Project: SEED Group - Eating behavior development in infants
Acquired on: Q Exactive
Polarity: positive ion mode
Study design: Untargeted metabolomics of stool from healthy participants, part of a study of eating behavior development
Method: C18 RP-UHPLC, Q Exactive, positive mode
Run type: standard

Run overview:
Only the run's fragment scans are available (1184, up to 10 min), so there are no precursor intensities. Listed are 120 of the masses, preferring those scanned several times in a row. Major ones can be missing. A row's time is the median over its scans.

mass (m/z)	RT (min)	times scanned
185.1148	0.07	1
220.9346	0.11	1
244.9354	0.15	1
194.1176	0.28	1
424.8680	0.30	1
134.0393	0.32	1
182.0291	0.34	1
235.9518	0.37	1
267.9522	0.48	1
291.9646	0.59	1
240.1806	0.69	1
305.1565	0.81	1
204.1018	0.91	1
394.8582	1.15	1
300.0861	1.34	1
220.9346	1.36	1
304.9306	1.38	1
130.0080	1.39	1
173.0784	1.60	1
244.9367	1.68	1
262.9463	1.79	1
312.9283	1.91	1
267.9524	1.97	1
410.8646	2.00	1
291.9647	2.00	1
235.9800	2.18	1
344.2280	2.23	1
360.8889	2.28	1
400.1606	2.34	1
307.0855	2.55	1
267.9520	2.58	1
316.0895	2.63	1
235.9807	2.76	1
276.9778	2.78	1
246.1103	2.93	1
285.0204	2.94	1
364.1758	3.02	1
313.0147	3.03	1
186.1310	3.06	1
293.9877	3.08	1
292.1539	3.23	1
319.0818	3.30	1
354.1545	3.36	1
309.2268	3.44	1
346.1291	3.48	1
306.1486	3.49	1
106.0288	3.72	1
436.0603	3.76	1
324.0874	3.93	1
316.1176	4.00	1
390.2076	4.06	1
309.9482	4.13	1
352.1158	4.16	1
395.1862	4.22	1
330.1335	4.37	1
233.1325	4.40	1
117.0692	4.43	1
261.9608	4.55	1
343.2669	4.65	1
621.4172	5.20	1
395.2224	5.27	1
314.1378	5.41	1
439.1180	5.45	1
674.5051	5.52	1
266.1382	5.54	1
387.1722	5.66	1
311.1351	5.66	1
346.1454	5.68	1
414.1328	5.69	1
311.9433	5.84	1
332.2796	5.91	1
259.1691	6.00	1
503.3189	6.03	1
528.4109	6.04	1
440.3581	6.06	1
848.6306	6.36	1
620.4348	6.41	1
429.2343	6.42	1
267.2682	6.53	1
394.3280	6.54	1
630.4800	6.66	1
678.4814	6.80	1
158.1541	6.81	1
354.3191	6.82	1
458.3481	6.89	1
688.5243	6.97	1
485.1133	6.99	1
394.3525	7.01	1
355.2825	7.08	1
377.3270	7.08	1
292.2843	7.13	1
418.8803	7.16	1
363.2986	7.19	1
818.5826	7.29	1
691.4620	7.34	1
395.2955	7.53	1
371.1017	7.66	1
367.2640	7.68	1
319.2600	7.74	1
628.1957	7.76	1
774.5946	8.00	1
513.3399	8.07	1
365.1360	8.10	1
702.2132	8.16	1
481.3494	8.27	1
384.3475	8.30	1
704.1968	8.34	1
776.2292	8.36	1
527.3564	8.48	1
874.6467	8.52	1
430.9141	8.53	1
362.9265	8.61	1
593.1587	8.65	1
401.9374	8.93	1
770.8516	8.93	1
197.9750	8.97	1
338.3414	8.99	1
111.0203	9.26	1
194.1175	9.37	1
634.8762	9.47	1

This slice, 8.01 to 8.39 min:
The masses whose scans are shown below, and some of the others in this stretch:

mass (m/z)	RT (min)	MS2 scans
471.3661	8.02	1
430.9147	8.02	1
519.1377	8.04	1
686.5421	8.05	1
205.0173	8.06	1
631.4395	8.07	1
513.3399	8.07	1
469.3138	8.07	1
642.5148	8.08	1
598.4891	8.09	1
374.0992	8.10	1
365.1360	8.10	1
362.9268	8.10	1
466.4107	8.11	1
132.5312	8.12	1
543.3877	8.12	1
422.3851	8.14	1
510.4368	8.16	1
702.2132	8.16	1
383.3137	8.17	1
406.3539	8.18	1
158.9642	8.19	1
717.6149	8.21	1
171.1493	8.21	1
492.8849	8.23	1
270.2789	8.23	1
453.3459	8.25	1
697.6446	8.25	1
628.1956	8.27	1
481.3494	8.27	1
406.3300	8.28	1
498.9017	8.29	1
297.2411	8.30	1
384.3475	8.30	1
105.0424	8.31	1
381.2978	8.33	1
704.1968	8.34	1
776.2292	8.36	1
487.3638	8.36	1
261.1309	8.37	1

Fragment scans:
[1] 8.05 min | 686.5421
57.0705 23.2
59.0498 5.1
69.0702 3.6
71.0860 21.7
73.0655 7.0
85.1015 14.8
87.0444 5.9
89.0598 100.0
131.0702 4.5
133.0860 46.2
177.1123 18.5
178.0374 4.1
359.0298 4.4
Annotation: [M+NH4]+ of C35H72O11; a weak lead is CCCCCCCCCCCCCCCOCCOCCOCCOCCOCCOCCOCCOCCOCCOCCO or something close to it. Likely class: Organooxygen compounds.
Annotated peaks: m/z 57.0705 C4H9+; m/z 59.0498 C3H7O+; m/z 71.0860 C5H11+; m/z 73.0655 C4H9O+; m/z 85.1015 C6H13+; m/z 87.0444 C4H7O2+; m/z 89.0598 C4H9O2+; m/z 131.0702 C6H11O3+; m/z 133.0860 C6H13O3+; m/z 177.1123 C8H17O4+
Candidates for C35H72O11 [M+NH4]+, with the chance of each: CCCCCCCCCCCCCCCOCCOCCOCCOCCOCCOCCOCCOCCOCCOCCO, p=40%; something else, p=60%

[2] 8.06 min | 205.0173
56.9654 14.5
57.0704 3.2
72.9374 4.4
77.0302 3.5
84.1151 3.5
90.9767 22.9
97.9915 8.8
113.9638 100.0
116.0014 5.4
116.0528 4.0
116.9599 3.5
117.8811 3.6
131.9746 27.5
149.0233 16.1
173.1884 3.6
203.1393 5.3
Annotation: Likely inorganic or metal-containing ion. A better scan would help confirm this.

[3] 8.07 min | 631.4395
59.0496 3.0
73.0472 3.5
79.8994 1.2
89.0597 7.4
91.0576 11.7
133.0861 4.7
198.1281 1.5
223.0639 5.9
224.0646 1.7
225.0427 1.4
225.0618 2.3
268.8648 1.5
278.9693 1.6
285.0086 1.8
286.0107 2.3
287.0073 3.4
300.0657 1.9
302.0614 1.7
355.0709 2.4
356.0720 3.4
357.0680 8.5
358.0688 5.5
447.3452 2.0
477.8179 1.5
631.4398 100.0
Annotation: Best ion formula, uncertain: C32H64NaO10+. This ion alone may not settle the call.

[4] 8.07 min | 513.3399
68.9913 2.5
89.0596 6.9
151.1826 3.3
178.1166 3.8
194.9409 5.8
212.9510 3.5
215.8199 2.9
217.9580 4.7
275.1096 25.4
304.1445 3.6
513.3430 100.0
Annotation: [M+Na]+ of C26H50O8; probably CCCCCCCCCCCCCCCC(=O)OCCOCCOCCOCCOCC(=O)O or a near isomer. A better scan would help confirm this.
Annotated peaks: m/z 89.0596 C4H9O2+; m/z 275.1096 C10H20NaO7+; m/z 513.3430 precursor

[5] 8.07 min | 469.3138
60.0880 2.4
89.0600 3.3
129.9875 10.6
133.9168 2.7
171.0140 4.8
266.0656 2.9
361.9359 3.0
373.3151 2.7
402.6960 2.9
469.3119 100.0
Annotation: Best ion formula, uncertain: C24H46NaO7+. A better scan would help confirm this.

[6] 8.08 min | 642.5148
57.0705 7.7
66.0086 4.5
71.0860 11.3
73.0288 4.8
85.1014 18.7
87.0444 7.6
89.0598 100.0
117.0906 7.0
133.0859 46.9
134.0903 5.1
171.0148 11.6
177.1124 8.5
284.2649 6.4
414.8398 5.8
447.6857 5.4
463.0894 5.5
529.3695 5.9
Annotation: [M+NH4]+ of C33H68O10; a weak lead is CCCCCCCCCCCCCCCOCCOCCOCCOCCOCCOCCOCCOCCOCCO or something close to it. Likely class: Organooxygen compounds.
Annotated peaks: m/z 57.0705 C4H9+; m/z 71.0860 C5H11+; m/z 73.0288 C3H5O2+; m/z 85.1014 C6H13+; m/z 87.0444 C4H7O2+; m/z 89.0598 C4H9O2+; m/z 117.0906 C6H13O2+; m/z 133.0859 C6H13O3+; m/z 177.1124 C8H17O4+

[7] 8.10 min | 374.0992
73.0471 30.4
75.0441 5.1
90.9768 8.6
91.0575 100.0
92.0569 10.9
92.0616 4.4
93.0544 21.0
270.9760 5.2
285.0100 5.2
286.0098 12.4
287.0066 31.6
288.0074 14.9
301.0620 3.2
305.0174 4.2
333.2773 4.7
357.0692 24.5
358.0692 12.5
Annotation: Small ions: 93.0544 C3H9O3+, 75.0441 C3H7O2+.

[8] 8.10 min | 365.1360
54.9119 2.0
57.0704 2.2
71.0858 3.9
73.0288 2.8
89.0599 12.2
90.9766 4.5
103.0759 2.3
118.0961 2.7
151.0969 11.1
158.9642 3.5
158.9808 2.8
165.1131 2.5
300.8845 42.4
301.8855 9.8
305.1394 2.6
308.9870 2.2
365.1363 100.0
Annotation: Composition C20H22NaO5+; not identified further. This ion alone may not settle the call.

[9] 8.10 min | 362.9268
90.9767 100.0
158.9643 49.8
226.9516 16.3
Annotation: Likely salt cluster ion.

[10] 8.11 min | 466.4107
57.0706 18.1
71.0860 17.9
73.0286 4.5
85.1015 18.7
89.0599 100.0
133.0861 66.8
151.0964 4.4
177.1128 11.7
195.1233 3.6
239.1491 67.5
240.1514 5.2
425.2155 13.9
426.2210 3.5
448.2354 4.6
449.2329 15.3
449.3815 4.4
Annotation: C25H56NO6+; most likely C25H52O6 as [M+NH4]+. No structure assigned. Likely class: Organooxygen compounds.
Annotated peaks: m/z 57.0706 C4H9+; m/z 71.0860 C5H11+; m/z 73.0286 C3H5O2+; m/z 85.1015 C6H13+; m/z 151.0964 C6H15O4+; m/z 239.1491 C10H23O6+; m/z 449.3815 C25H53O6+
Candidates for C25H52O6 [M+NH4]+, with the chance of each: CCCCCCCCCCCCCCCOCCOCCOCCOCCOCCO, p=52%; something else, p=48%

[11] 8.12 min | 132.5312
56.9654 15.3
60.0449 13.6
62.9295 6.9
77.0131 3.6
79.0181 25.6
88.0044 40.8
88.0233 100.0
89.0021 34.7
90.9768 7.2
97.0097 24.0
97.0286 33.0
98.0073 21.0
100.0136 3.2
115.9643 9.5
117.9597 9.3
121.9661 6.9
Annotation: No annotation.

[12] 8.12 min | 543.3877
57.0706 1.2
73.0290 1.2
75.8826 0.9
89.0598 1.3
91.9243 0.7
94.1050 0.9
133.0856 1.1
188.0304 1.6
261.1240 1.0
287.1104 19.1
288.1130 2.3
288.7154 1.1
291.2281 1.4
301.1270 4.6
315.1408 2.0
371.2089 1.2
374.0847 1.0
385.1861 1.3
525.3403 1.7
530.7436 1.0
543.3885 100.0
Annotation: C28H56NaO8+; most likely C28H56O8 as [M+Na]+. No structure assigned. A better scan would help confirm this.
Annotated peaks: m/z 57.0706 C4H9+; m/z 73.0290 C3H5O2+; m/z 291.2281 C17H32NaO2+; m/z 301.1270 C12H22NaO7+; m/z 315.1408 C13H24NaO7+; m/z 543.3885 precursor

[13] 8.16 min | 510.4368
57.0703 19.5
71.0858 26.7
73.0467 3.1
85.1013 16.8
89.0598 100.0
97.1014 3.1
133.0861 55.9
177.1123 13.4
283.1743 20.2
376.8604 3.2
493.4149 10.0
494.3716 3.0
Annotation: C27H60NO7+; most likely C27H56O7 as [M+NH4]+. No structure assigned. Likely class: Organooxygen compounds.
Annotated peaks: m/z 57.0703 C4H9+; m/z 71.0858 C5H11+; m/z 85.1013 C6H13+; m/z 283.1743 C12H27O7+
Candidates for C27H56O7 [M+NH4]+, with the chance of each: CCCCCCCCCCCCCCCOCCOCCOCCOCCOCCOCCO, p=50%; something else, p=50%

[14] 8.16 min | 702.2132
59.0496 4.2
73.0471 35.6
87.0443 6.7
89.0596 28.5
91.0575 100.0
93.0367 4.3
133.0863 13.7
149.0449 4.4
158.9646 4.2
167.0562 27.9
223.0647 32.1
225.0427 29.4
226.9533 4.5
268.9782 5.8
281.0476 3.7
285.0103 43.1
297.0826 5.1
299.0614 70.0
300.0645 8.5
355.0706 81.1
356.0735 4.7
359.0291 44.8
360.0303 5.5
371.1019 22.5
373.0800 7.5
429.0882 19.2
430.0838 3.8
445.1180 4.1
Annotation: Likely siloxane background ion.

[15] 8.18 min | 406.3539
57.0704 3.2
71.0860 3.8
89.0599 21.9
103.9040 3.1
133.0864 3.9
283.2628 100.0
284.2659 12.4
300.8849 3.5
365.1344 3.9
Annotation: C22H48NO5+; most likely C22H44O5 as [M+NH4]+. No structure assigned. Much of the strong signal is not assigned to this ion.

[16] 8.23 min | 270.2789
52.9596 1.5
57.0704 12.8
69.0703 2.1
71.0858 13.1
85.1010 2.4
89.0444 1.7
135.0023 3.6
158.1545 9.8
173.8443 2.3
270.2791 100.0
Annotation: C17H36NO+; most likely C17H35NO as [M+H]+. No structure assigned.
Annotated peaks: m/z 57.0704 C4H9+; m/z 69.0703 C5H9+; m/z 71.0858 C5H11+; m/z 85.1010 C6H13+; m/z 158.1545 C9H20NO+; m/z 270.2791 precursor
Candidates for C17H35NO [M+H]+, with the chance of each: N,N-bis(2-ethylhexyl)formamide, CCCCC(CC)CN(C=O)CC(CC)CCCC, p=14%; N,N-dioctylformamide, CCCCCCCCN(C=O)CCCCCCCC, p=6%; N-octylnonanamide, CCCCCCCCNC(=O)CCCCCCCC, p=4%; something else, p=76%

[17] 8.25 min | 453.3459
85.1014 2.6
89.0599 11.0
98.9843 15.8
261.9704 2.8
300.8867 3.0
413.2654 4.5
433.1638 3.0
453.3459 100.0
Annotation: Small ions: 89.0599 C4H9O2+, 85.1014 C6H13+. Commonly read as 89.0599 (polyethylene glycol unit), though other structures fit.

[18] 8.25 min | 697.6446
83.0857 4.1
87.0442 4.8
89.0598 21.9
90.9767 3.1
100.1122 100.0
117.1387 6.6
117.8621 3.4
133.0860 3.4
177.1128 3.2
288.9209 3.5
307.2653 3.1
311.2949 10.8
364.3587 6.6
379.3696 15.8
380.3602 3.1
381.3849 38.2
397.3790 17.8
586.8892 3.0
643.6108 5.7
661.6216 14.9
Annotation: C42H85N2O5+; most likely C42H84N2O5 as [M+H]+. No structure assigned. Likely class: Fatty Acyls.
Annotated peaks: m/z 83.0857 C6H11+; m/z 87.0442 C4H7O2+; m/z 100.1122 C6H14N+; m/z 117.1387 C6H17N2+; m/z 311.2949 C20H39O2+; m/z 364.3587 C24H46NO+; m/z 379.3696 C24H47N2O+; m/z 381.3849 C24H49N2O+; m/z 397.3790 C24H49N2O2+; m/z 643.6108 C42H79N2O2+; m/z 661.6216 C42H81N2O3+
Candidates for C42H84N2O5 [M+H]+, with the chance of each: CCCCCCC(O)CCCCCCCCCCC(=O)NCCCCCCNC(=O)CCCCCCCCCCC(O)CCCCCCO (in silico), p=16%; something else, p=84%

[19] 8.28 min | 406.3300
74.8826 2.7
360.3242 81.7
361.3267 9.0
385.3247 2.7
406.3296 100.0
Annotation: C23H45NNaO3+; most likely C23H45NO3 as [M+Na]+. No structure assigned. This ion alone may not settle the call.
Annotated peaks: m/z 360.3242 C22H43NNaO+; m/z 406.3296 precursor

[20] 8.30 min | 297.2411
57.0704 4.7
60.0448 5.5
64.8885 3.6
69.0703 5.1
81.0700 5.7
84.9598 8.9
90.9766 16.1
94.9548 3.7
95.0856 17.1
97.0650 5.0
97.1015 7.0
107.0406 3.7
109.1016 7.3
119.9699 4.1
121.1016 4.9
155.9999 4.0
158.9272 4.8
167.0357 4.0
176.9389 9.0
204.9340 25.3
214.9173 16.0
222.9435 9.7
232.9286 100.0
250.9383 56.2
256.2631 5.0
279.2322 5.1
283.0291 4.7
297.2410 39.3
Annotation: Likely inorganic or metal-containing ion.

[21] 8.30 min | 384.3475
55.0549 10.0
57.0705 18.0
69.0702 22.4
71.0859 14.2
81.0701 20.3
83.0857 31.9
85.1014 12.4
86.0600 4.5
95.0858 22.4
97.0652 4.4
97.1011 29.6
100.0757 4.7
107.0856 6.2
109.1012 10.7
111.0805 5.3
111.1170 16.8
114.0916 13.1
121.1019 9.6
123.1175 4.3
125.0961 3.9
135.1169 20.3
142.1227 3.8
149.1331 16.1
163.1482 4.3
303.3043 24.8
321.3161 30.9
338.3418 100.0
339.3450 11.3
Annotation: Elutes with scan 19, and the two masses fit one molecule, C23H45NO3, as [M+Na]+ there and [M+H]+ here. So this ion is probably C23H46NO3+.
Annotated peaks: m/z 55.0549 C4H7+; m/z 57.0705 C4H9+; m/z 69.0702 C5H9+; m/z 71.0859 C5H11+; m/z 81.0701 C6H9+; m/z 83.0857 C6H11+; m/z 85.1014 C6H13+; m/z 86.0600 C4H8NO+; m/z 95.0858 C7H11+; m/z 97.0652 C6H9O+; m/z 97.1011 C7H13+; m/z 100.0757 C5H10NO+; m/z 107.0856 C8H11+; m/z 109.1012 C8H13+; m/z 111.0805 C7H11O+; m/z 111.1170 C8H15+; m/z 114.0916 C6H12NO+; m/z 121.1019 C9H13+; m/z 123.1175 C9H15+; m/z 135.1169 C10H15+; m/z 149.1331 C11H17+; m/z 163.1482 C12H19+; m/z 303.3043 C22H39+; m/z 321.3161 C22H41O+; m/z 338.3418 C22H44NO+
Candidates for C23H45NO3 [M+H]+, with the chance of each: 23-amino-23-oxotricosanoic acid, NC(=O)CCCCCCCCCCCCCCCCCCCCCC(=O)O, p=14%; something else, p=86%

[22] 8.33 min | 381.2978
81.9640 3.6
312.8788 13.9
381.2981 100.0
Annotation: Best ion formula, uncertain: C23H41O4+. May be an in-source fragment.

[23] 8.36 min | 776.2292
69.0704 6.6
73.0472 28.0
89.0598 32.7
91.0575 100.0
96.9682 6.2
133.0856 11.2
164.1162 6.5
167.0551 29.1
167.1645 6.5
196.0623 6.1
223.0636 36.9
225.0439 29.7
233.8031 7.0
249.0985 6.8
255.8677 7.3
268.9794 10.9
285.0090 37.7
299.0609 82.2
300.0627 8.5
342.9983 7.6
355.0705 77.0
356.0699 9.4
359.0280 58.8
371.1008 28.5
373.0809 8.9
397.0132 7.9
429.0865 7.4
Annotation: Likely siloxane background ion.

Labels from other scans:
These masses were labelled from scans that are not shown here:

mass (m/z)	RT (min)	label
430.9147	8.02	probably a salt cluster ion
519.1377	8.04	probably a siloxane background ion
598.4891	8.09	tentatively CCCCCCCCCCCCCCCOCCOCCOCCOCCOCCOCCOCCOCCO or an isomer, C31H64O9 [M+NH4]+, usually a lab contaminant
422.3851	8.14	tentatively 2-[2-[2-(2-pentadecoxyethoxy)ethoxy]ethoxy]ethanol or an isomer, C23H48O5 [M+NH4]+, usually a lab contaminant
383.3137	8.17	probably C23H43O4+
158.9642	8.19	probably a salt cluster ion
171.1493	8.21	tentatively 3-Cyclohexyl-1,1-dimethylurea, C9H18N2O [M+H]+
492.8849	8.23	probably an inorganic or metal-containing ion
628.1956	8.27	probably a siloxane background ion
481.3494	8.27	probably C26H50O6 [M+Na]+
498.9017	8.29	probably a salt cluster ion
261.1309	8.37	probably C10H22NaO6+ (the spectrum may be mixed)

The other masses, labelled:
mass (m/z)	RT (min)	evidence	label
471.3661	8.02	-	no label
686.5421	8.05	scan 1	tentatively CCCCCCCCCCCCCCCOCCOCCOCCOCCOCCOCCOCCOCCOCCOCCO or an isomer, C35H72O11 [M+NH4]+, usually a lab contaminant
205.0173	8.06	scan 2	probably an inorganic or metal-containing ion
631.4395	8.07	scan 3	tentatively C32H64NaO10+
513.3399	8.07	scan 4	likely CCCCCCCCCCCCCCCC(=O)OCCOCCOCCOCCOCC(=O)O or an isomer, C26H50O8 [M+Na]+, usually a lab contaminant
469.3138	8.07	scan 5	tentatively C24H46NaO7+
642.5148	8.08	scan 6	tentatively CCCCCCCCCCCCCCCOCCOCCOCCOCCOCCOCCOCCOCCOCCO or an isomer, C33H68O10 [M+NH4]+, usually a lab contaminant
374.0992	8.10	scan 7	no label
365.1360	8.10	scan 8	probably C20H22NaO5+
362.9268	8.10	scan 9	probably a salt cluster ion
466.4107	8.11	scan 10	probably C25H52O6 [M+NH4]+
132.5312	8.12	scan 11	no label
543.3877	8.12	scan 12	probably C28H56O8 [M+Na]+
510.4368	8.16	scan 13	probably C27H56O7 [M+NH4]+
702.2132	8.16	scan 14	probably a siloxane background ion
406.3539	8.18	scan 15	probably C22H44O5 [M+NH4]+ (the spectrum may be mixed)
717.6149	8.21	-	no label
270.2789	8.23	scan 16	probably C17H35NO [M+H]+
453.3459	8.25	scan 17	no label
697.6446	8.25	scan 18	probably C42H84N2O5 [M+H]+
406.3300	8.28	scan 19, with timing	probably [M+Na]+ of the molecule that gives 384.3475 (C23H45NO3)
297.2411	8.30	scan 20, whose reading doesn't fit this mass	no label
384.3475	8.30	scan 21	probably C23H45NO3 [M+H]+
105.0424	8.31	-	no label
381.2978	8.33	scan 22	tentatively C23H41O4+
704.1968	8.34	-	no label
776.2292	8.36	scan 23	probably a siloxane background ion
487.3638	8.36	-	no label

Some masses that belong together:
- At 8.30 min, 2 masses probably come from one molecule, C23H45NO3: 384.3475 [M+H]+ and 406.3300 [M+Na]+.